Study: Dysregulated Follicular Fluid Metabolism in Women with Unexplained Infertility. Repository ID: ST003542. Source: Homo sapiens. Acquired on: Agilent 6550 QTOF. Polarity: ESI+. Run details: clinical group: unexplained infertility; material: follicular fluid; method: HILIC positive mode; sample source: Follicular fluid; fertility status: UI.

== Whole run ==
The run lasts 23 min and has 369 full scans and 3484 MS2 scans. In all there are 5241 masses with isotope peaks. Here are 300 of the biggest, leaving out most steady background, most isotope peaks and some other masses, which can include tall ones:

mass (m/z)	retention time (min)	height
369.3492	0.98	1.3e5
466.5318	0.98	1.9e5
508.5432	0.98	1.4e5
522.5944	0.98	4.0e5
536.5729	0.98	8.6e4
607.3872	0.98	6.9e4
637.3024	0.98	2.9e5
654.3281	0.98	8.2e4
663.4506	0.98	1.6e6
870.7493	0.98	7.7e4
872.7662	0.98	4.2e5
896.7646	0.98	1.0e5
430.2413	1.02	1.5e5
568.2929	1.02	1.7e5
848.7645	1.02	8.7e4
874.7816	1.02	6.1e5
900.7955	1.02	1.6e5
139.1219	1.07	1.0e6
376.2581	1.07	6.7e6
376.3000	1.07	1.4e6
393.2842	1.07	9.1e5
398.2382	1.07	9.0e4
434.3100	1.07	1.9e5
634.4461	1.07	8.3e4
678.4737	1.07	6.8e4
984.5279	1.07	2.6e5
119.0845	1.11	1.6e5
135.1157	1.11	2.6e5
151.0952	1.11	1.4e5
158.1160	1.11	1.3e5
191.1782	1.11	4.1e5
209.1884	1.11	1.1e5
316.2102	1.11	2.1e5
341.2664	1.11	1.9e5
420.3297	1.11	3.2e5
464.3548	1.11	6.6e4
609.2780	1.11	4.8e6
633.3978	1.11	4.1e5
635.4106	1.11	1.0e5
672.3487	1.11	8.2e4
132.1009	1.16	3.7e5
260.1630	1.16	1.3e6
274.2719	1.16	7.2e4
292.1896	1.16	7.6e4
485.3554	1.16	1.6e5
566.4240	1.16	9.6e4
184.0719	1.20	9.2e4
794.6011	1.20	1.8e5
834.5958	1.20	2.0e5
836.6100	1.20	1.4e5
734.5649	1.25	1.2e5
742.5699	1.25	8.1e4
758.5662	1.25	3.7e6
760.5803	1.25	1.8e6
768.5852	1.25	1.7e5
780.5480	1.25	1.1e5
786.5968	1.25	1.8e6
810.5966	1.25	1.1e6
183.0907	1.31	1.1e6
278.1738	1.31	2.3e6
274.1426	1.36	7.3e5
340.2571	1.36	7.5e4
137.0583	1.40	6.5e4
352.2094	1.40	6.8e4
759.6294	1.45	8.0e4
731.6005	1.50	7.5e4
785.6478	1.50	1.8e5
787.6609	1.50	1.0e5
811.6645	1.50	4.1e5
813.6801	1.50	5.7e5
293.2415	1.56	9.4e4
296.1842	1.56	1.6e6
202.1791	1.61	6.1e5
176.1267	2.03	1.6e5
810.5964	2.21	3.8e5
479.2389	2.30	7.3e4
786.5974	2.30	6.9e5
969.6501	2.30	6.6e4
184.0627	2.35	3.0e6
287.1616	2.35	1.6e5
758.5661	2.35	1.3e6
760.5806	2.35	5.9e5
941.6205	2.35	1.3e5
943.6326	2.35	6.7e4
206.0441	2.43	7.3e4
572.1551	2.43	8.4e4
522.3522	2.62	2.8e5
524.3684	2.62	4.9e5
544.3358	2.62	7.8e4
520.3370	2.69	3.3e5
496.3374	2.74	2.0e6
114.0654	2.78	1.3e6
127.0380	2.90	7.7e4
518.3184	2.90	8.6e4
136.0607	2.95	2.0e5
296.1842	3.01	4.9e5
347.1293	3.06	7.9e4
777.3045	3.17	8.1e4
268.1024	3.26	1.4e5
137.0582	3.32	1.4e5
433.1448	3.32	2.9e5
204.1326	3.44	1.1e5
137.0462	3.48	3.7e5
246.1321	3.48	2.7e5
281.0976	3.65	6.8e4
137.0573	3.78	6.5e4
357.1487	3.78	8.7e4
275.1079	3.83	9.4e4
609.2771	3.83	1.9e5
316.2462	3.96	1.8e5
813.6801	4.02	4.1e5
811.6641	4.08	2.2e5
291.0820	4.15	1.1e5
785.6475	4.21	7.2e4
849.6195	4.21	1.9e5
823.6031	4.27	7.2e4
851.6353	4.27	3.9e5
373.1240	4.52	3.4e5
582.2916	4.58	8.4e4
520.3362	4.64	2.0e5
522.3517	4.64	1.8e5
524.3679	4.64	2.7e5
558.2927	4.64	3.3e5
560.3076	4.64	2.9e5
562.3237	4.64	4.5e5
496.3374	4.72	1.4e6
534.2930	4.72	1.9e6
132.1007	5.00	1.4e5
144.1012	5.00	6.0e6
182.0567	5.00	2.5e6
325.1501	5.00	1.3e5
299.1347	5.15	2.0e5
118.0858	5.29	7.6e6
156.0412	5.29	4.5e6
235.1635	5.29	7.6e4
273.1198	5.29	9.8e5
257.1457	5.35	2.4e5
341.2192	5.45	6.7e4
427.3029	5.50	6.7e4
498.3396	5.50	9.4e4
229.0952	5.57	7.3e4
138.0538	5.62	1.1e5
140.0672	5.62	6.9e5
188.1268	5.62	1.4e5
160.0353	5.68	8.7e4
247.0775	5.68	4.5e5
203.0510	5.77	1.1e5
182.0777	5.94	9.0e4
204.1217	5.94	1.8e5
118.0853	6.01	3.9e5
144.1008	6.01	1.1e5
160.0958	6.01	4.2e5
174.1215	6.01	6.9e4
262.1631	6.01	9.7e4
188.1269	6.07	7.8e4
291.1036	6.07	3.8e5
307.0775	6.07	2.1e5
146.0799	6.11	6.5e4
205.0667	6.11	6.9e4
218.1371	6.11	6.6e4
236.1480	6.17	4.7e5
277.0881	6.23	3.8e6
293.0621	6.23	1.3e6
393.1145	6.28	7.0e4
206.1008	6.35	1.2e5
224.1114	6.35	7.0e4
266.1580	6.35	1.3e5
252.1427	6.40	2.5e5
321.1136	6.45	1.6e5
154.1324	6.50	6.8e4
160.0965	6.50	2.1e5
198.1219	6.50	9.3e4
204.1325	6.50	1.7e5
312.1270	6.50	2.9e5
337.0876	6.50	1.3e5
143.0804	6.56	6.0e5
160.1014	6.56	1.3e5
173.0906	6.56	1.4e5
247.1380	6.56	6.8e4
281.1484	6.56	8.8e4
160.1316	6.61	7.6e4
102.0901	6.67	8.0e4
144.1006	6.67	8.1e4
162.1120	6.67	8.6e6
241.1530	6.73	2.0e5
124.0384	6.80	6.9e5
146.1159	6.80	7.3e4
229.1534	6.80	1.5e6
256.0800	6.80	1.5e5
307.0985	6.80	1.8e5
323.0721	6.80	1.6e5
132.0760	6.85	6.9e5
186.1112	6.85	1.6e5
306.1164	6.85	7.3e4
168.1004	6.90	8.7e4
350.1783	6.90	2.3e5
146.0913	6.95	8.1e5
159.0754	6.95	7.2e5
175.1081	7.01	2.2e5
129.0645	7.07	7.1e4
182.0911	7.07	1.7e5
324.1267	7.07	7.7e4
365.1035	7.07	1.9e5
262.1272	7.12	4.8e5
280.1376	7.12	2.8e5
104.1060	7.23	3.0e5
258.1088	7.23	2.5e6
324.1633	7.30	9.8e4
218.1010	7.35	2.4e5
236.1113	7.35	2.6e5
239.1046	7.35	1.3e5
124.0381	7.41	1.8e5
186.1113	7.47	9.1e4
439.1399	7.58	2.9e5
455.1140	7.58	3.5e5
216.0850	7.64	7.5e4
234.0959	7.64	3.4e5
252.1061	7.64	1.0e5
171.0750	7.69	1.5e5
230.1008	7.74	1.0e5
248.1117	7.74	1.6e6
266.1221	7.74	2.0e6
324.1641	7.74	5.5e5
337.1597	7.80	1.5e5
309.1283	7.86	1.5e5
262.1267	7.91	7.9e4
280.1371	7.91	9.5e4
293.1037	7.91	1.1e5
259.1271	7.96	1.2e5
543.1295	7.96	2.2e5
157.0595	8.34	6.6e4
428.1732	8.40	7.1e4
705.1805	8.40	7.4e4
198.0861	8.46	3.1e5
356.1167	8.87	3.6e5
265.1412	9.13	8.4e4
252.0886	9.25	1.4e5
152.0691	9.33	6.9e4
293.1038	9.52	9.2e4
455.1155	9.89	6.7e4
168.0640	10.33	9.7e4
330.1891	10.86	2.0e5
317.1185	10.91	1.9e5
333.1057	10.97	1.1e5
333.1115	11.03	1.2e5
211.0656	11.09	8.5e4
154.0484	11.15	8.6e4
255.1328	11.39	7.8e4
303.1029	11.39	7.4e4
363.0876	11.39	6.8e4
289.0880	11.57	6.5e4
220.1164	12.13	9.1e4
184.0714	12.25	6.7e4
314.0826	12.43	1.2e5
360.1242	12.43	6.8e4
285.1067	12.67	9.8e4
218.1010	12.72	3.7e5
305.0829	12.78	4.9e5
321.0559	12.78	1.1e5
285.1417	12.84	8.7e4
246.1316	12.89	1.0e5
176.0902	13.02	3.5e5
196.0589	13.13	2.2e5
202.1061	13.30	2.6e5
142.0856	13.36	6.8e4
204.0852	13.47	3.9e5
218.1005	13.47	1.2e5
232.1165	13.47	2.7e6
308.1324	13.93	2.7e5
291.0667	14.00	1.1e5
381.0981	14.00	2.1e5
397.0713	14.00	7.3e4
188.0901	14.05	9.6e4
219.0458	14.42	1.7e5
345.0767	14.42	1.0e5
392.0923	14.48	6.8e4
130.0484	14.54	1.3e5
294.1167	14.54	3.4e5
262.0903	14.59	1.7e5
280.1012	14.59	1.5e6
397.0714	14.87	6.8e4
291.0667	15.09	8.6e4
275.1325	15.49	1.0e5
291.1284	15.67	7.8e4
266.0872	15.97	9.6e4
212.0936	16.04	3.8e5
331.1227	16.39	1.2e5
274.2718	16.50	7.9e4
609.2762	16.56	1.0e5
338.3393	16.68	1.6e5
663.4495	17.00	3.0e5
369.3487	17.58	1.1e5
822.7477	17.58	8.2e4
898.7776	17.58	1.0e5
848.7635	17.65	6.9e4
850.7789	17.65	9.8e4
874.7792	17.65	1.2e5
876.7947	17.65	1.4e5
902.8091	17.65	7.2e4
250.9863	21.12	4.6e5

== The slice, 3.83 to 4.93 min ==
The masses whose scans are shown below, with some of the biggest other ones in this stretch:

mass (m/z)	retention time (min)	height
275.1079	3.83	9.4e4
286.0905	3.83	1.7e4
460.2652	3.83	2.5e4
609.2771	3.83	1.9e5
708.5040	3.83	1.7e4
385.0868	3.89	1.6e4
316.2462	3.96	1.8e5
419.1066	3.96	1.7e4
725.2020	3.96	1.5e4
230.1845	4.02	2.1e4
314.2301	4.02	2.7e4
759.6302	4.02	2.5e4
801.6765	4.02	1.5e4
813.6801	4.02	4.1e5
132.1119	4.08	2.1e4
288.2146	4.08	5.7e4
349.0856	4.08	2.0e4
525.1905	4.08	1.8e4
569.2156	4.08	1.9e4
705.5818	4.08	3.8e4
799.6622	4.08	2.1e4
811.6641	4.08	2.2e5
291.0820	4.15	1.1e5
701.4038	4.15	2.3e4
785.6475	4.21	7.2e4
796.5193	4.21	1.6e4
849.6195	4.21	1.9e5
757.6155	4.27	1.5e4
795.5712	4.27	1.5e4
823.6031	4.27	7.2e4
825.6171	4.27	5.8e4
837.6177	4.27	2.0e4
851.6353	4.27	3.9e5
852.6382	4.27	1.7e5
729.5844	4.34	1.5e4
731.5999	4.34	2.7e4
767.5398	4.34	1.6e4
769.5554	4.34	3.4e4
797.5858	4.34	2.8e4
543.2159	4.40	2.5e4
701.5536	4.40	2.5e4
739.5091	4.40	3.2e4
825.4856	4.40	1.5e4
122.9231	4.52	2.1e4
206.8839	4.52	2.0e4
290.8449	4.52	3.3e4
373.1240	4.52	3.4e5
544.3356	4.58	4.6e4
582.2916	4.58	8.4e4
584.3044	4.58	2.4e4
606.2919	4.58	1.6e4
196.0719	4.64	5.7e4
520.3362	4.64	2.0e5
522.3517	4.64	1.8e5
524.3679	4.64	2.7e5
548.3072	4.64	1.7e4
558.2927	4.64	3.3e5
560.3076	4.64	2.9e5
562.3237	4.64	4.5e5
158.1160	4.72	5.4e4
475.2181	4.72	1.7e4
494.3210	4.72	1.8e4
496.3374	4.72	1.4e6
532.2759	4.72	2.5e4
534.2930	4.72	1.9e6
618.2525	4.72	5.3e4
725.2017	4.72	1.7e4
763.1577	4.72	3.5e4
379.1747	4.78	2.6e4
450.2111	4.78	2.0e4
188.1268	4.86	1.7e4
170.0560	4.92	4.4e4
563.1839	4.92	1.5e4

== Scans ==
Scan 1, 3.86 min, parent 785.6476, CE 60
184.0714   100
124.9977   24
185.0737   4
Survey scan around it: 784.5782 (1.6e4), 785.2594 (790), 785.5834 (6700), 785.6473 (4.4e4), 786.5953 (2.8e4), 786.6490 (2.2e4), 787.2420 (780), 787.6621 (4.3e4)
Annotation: [M+H]+ of SM 40:2;O2, C45H89N2O6P (rule-based lipid annotation).

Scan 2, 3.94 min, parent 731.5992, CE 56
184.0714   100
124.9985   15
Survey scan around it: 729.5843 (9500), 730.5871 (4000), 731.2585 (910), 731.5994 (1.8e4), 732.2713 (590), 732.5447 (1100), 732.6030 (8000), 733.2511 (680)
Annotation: Level 3: SM 36:1;O2 | C41H83N2O6P | [M+H]+.

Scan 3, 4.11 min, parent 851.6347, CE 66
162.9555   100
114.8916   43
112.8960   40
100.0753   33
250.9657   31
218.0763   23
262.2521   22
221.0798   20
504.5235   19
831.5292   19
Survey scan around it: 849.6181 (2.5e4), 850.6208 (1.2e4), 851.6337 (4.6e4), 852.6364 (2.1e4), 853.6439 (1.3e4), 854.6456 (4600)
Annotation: Best ion formula, uncertain: C47H93KN2O6P+. This ion alone may not settle the call.

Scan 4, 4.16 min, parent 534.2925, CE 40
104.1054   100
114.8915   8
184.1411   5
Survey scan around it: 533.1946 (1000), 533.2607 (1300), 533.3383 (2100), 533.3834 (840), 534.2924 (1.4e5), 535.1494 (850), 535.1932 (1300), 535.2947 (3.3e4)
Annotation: A weak lead: LPC 16:0, C24H50NO7P, [M+K]+. This ion alone may not settle the call. (p = 0.69)

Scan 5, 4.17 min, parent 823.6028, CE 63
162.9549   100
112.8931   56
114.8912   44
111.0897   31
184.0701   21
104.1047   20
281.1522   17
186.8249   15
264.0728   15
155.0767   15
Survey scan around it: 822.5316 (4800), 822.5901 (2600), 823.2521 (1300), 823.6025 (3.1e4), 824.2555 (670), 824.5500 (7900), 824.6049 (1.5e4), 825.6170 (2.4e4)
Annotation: This mass peaks at the same time as that of scan 1, and together they fit one molecule, C45H89N2O6P, as [M+H]+ there and [M+K]+ here. That would make the ion C45H89KN2O6P+.

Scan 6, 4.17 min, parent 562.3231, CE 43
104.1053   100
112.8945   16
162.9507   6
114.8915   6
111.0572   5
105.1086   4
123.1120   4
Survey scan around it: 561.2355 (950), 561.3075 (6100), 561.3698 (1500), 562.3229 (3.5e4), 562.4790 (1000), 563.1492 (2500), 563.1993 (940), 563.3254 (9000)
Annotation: A weak lead: LPC 18:0, C26H54NO7P, [M+K]+. This ion alone may not settle the call. (p = 0.61)

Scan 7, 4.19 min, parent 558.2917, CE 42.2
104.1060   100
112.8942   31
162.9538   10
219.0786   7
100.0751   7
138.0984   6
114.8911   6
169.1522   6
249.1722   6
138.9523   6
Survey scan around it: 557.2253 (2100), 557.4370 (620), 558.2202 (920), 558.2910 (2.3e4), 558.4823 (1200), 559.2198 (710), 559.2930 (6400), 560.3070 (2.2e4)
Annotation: Best ion formula, uncertain: C26H50KNO7P+. This ion alone may not settle the call. (p = 0.61)

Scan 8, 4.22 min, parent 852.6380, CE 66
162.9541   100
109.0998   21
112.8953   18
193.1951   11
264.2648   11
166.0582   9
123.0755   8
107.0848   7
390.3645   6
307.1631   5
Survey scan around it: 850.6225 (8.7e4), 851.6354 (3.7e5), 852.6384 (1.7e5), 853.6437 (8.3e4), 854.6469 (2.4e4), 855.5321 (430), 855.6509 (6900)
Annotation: Low-mass fragments fit 109.0998 C8H13+, 107.0848 C8H11+. No confident formula. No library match.

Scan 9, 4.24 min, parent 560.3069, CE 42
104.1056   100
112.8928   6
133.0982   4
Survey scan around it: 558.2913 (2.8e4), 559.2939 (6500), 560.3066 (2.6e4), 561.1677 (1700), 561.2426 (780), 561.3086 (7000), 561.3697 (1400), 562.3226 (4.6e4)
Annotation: Best ion formula, uncertain: C26H52KNO7P+. This ion alone may not settle the call. (p = 0.57)

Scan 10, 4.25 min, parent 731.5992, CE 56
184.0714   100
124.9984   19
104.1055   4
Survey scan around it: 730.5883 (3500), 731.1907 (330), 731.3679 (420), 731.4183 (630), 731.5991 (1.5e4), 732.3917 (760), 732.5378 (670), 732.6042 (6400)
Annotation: [M+H]+ of SM 36:1;O2, C41H83N2O6P (rule-based lipid annotation).

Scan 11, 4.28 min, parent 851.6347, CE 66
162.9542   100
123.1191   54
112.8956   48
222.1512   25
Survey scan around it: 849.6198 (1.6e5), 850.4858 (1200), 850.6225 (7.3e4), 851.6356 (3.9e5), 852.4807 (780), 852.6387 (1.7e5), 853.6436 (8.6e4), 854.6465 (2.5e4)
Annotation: A weak lead: SM 42:2;O2, C47H93N2O6P, [M+K]+. This ion alone may not settle the call. (p = 0.62)

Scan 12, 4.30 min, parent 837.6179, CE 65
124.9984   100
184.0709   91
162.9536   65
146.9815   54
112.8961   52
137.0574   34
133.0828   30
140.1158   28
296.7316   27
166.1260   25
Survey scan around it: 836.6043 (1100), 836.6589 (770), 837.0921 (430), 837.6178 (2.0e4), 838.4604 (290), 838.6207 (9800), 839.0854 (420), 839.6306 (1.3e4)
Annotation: A weak lead: SM 41:2;O2, C46H91N2O6P, [M+K]+. This ion alone may not settle the call. (p = 0.70)

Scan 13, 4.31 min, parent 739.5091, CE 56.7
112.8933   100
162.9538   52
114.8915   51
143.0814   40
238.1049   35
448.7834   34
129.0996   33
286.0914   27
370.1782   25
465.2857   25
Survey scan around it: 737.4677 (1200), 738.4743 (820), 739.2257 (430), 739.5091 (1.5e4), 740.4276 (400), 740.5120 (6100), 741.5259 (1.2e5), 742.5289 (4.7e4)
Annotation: Best ion formula, uncertain: C39H77KN2O6P+. This ion alone may not settle the call.

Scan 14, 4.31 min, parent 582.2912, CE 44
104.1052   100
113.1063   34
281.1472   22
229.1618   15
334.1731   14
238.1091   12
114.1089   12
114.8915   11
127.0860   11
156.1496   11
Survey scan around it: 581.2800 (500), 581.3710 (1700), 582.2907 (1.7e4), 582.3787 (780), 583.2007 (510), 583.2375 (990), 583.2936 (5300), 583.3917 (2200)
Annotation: Low-mass fragments fit 113.1063 C6H13N2+. No confident formula. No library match.

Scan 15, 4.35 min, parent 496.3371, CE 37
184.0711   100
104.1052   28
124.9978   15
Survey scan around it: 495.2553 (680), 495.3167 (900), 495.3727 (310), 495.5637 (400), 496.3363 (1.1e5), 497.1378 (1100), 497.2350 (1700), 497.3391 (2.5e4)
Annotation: Appears at about the same time as scan 4, and together they fit one molecule, C24H50NO7P, as [M+K]+ there and [M+H]+ here. Fragments are those of a lysophosphatidylcholine. Mass fits LPC 16:0, C24H50NO7P, as [M+H]+.

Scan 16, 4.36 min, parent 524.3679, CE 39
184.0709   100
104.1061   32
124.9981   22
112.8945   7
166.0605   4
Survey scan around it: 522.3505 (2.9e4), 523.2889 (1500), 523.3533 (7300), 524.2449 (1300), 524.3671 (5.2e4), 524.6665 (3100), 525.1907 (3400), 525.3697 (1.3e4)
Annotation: Comes out with scan 6, and together they fit one molecule, C26H54NO7P, as [M+K]+ there and [M+H]+ here. Fragments are those of a lysophosphatidylcholine. Mass fits LPC 18:0, C26H54NO7P, as [M+H]+.

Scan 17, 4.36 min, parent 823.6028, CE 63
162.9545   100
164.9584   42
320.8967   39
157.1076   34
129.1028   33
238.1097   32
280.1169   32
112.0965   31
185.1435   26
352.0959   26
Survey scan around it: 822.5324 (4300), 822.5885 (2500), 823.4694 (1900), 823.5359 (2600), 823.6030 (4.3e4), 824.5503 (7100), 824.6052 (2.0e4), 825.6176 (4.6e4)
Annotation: This mass peaks at the same time as that of scan 1, and the two masses fit one molecule, C45H89N2O6P, as [M+H]+ there and [M+K]+ here. Going by this scan only: No confident formula. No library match.

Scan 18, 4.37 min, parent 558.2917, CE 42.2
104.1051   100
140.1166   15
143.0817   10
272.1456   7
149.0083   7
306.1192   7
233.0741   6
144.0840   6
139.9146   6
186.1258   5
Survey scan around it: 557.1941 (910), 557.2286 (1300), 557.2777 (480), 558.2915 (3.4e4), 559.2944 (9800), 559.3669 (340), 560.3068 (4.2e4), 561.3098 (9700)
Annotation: A weak lead: LPC 18:2, C26H50NO7P, [M+K]+. This ion alone may not settle the call. (p = 0.57)

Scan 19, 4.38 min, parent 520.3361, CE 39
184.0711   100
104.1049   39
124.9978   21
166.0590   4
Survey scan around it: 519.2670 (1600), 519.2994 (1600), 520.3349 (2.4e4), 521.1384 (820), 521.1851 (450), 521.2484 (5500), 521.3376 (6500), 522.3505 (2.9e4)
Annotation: Appears at about the same time as scan 18, and the two masses fit one molecule, C26H50NO7P, as [M+K]+ there and [M+H]+ here. Lipid: LPC 18:2 (C26H50NO7P, [M+H]+).

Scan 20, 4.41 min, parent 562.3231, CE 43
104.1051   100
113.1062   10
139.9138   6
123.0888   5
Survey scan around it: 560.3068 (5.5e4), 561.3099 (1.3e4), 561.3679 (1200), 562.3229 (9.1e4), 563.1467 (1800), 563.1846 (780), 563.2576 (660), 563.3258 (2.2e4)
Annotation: Comes out with scan 16, and the two masses fit one molecule, C26H54NO7P, as [M+H]+ there and [M+K]+ here. Likely the lipid LPC 18:0 (C26H54NO7P, [M+K]+). This ion alone may not settle the call. (p = 0.79)

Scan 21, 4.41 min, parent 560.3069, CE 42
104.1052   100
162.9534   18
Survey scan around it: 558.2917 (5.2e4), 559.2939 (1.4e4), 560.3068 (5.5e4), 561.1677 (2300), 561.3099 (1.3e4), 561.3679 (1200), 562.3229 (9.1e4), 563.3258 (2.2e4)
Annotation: A weak lead: LPC 18:1, C26H52NO7P, [M+K]+. This ion alone may not settle the call. (p = 0.58)

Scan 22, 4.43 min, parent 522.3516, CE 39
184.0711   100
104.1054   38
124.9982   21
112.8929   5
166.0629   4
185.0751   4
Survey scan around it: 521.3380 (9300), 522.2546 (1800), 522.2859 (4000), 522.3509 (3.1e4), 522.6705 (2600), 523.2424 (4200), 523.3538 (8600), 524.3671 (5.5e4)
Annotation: Comes out with scan 21, and the two masses fit one molecule, C26H52NO7P, as [M+K]+ there and [M+H]+ here. lysophosphatidylcholine; LPC 18:1; C26H52NO7P; [M+H]+. Double-bond position and branching are not determined.

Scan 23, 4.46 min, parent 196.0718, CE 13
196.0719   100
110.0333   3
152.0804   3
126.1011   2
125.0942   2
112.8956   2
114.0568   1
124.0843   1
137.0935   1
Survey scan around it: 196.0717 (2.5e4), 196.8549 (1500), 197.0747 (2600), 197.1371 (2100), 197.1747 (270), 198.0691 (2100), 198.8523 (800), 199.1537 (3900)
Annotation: Best ion formula, uncertain: C8H15KNO2+. This ion alone may not settle the call.

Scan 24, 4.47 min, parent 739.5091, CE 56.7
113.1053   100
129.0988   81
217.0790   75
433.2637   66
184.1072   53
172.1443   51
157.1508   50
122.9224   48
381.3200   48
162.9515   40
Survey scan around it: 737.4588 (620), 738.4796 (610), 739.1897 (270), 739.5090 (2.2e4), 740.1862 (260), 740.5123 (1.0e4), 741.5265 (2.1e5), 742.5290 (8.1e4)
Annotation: Best ion formula, uncertain: C39H77KN2O6P+. This ion alone may not settle the call.

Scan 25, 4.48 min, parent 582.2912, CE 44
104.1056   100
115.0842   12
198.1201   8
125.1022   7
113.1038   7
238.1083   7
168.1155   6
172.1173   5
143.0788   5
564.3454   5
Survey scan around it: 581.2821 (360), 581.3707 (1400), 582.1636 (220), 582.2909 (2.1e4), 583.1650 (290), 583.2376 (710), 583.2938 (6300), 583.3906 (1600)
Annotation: Best ion formula, uncertain: C28H50KNO7P+. This ion alone may not settle the call. (p = 0.73)

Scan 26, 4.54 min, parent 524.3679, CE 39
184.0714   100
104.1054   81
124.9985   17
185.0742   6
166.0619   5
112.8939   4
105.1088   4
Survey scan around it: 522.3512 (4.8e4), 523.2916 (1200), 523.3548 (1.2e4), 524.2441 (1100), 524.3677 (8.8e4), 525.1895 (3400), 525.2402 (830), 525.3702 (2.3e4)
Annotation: This mass peaks at the same time as that of scan 6, and the two masses fit one molecule, C26H54NO7P, as [M+K]+ there and [M+H]+ here. lysophosphatidylcholine; LPC 18:0; C26H54NO7P; [M+H]+. The spectrum gives chain length, not branching or attachment site.

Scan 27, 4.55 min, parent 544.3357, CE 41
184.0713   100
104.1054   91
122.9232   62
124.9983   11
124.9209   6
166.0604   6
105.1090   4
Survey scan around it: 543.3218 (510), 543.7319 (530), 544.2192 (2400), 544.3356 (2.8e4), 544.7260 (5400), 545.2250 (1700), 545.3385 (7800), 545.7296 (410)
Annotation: Appears at about the same time as scan 22, and together they fit one molecule, C26H52NO7P, as [M+H]+ there and [M+Na]+ here. Going by this scan only: A weak lead: LPC 20:4, C28H50NO7P, [M+H]+. (p = 0.69)

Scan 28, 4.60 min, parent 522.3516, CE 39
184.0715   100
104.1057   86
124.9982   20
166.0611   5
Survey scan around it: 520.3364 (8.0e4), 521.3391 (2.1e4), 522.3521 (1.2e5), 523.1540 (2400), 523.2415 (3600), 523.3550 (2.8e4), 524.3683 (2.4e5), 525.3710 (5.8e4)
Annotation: Appears at about the same time as scan 21, and the two masses fit one molecule, C26H52NO7P, as [M+K]+ there and [M+H]+ here. Lipid: LPC 18:1 (C26H52NO7P, [M+H]+).

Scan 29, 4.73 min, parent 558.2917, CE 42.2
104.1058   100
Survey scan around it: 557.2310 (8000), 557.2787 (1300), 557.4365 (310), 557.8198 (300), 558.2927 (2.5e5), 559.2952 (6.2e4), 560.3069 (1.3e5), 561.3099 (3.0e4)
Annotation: This mass peaks at the same time as that of scan 19, and together they fit one molecule, C26H50NO7P, as [M+H]+ there and [M+K]+ here. Likely the lipid LPC 18:2 (C26H50NO7P, [M+K]+). This ion alone may not settle the call. (p = 0.70)

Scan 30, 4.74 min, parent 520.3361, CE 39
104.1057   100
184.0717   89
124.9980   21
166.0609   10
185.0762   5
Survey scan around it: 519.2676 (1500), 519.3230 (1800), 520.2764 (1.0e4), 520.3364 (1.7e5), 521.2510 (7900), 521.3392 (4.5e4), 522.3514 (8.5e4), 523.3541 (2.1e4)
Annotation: This mass peaks at the same time as that of scan 18, and the two masses fit one molecule, C26H50NO7P, as [M+K]+ there and [M+H]+ here. Assigned ions: 184.0717 C5H15NO4P+, 166.0609 C5H13NO3P+, 124.9980 C2H6O4P+, 104.1057 C5H14NO+. Level 3: LPC 18:2 | C26H50NO7P | [M+H]+.

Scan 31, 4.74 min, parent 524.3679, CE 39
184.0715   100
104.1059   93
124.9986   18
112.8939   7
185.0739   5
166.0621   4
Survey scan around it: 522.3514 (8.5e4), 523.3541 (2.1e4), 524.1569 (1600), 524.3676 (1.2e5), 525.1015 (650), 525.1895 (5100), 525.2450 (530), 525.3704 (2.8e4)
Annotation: This mass peaks at the same time as that of scan 6, and the two masses fit one molecule, C26H54NO7P, as [M+K]+ there and [M+H]+ here. Fragment formulas: 184.0715 C5H15NO4P+, 166.0621 C5H13NO3P+, 124.9986 C2H6O4P+, 104.1059 C5H14NO+. Lipid: LPC 18:0 (C26H54NO7P, [M+H]+).

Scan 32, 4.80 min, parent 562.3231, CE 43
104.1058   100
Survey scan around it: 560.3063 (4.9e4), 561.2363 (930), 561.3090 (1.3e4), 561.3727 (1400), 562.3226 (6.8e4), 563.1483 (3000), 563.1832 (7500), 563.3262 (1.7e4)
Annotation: This mass peaks at the same time as that of scan 16, and the two masses fit one molecule, C26H54NO7P, as [M+H]+ there and [M+K]+ here. Likely the lipid LPC 18:0 (C26H54NO7P, [M+K]+). This ion alone may not settle the call. (p = 0.81)

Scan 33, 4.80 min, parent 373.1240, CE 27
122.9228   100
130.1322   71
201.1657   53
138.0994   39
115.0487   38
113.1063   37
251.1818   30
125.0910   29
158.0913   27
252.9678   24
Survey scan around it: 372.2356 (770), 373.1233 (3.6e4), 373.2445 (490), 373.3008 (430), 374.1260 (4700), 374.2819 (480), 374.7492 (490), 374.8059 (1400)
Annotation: Low-mass fragments fit 130.1322 C6H16N3+, 115.0487 C4H7N2O2+, 113.1063 C6H13N2+. No confident formula. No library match.

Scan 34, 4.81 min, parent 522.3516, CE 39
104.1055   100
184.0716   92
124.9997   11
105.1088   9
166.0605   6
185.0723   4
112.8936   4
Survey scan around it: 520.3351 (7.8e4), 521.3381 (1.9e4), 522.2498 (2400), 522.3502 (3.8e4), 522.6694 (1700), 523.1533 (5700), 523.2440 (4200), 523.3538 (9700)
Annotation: This mass peaks at the same time as that of scan 21, and together they fit one molecule, C26H52NO7P, as [M+K]+ there and [M+H]+ here. LPC 18:1, C26H52NO7P, [M+H]+; lysophosphatidylcholine by its class-specific fragments.

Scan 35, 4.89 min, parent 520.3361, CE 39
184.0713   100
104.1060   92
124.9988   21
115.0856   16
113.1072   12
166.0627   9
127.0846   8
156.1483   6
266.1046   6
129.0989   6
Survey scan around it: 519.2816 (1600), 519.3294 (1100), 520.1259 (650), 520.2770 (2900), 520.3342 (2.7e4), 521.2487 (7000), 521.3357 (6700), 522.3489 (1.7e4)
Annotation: This mass peaks at the same time as that of scan 18, and the two masses fit one molecule, C26H50NO7P, as [M+K]+ there and [M+H]+ here. Fragments are those of a lysophosphatidylcholine. Mass fits LPC 18:2, C26H50NO7P, as [M+H]+.

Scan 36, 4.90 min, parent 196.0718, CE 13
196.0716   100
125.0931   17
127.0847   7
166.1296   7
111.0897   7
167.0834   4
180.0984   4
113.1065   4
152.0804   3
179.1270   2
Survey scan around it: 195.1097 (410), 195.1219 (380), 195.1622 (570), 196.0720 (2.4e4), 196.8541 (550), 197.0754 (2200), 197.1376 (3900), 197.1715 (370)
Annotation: Best ion formula, uncertain: C8H15KNO2+. This ion alone may not settle the call.

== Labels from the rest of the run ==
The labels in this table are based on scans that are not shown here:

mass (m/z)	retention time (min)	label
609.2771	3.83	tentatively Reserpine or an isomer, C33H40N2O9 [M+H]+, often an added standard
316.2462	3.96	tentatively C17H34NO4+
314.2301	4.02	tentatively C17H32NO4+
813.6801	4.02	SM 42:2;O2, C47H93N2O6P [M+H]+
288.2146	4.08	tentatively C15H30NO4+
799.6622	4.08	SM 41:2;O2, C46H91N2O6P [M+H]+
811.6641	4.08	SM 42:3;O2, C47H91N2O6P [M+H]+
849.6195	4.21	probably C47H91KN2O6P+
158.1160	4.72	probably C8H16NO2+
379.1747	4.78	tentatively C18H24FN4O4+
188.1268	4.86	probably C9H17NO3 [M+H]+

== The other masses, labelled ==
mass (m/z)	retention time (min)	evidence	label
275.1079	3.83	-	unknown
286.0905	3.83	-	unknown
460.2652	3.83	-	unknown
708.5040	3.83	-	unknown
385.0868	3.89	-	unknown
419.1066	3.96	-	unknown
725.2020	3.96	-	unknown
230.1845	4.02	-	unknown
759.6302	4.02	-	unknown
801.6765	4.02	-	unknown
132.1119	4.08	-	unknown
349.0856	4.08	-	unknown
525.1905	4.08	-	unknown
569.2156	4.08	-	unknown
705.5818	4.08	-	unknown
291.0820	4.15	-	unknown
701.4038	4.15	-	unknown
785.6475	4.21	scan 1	SM 40:2;O2, C45H89N2O6P [M+H]+
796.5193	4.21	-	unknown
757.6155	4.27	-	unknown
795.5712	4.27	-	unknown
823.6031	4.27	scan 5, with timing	probably [M+K]+ of the molecule that gives 785.6475 (SM 40:2;O2)
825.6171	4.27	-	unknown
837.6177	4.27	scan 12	tentatively SM 41:2;O2, C46H91N2O6P [M+K]+
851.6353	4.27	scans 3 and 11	tentatively SM 42:2;O2, C47H93N2O6P [M+K]+
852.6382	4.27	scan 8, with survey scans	probably an isotope peak of 851.6353
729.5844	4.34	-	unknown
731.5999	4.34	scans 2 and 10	SM 36:1;O2, C41H83N2O6P [M+H]+
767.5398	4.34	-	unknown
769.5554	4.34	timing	probably [M+K]+ of the molecule that gives 731.5999 (SM 36:1;O2)
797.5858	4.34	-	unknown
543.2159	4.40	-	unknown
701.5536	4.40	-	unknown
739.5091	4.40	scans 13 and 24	tentatively C39H77KN2O6P+
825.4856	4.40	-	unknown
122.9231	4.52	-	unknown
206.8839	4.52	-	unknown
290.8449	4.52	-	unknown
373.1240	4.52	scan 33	unknown
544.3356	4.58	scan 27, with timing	tentatively LPC 20:4, C28H50NO7P [M+H]+, though it may just be [M+Na]+ of the molecule that gives 522.3517 (LPC 18:1)
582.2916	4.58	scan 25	tentatively C28H50KNO7P+
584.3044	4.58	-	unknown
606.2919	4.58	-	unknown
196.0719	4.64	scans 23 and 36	tentatively C8H15KNO2+
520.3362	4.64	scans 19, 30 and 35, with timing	probably [M+H]+ of the molecule that gives 558.2927 (likely LPC 18:2)
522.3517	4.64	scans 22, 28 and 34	LPC 18:1, C26H52NO7P [M+H]+
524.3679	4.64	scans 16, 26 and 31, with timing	probably [M+H]+ of the molecule that gives 562.3237 (likely LPC 18:0)
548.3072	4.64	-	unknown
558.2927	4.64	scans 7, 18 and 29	likely LPC 18:2, C26H50NO7P [M+K]+
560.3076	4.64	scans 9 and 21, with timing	probably [M+K]+ of the molecule that gives 522.3517 (LPC 18:1)
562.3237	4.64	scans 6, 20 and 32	likely LPC 18:0, C26H54NO7P [M+K]+
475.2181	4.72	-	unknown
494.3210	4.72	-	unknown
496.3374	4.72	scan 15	LPC 16:0, C24H50NO7P [M+H]+
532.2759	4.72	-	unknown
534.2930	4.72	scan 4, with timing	probably [M+K]+ of the molecule that gives 496.3374 (LPC 16:0)
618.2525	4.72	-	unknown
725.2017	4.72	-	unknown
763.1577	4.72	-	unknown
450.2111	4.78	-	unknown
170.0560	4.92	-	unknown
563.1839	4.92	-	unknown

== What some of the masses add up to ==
- At 4.21 min, 2 masses probably come from one molecule, SM 40:2;O2 (C45H89N2O6P): 785.6475 [M+H]+ and 823.6031 [M+K]+.
- At 4.34 min, 2 masses probably come from one molecule, SM 36:1;O2 (C41H83N2O6P): 731.5999 [M+H]+ and 769.5554 [M+K]+.
- At 4.64 min, 2 masses probably come from one molecule, likely LPC 18:0 (C26H54NO7P): 562.3237 [M+K]+ and 524.3679 [M+H]+.
- At 4.64 min, 2 masses probably come from one molecule, likely LPC 18:2 (C26H50NO7P): 558.2927 [M+K]+ and 520.3362 [M+H]+.
- At 4.64 min, 2 masses probably come from one molecule, LPC 18:1 (C26H52NO7P): 522.3517 [M+H]+ and 560.3076 [M+K]+.
- At 4.72 min, 2 masses probably come from one molecule, LPC 16:0 (C24H50NO7P): 496.3374 [M+H]+ and 534.2930 [M+K]+.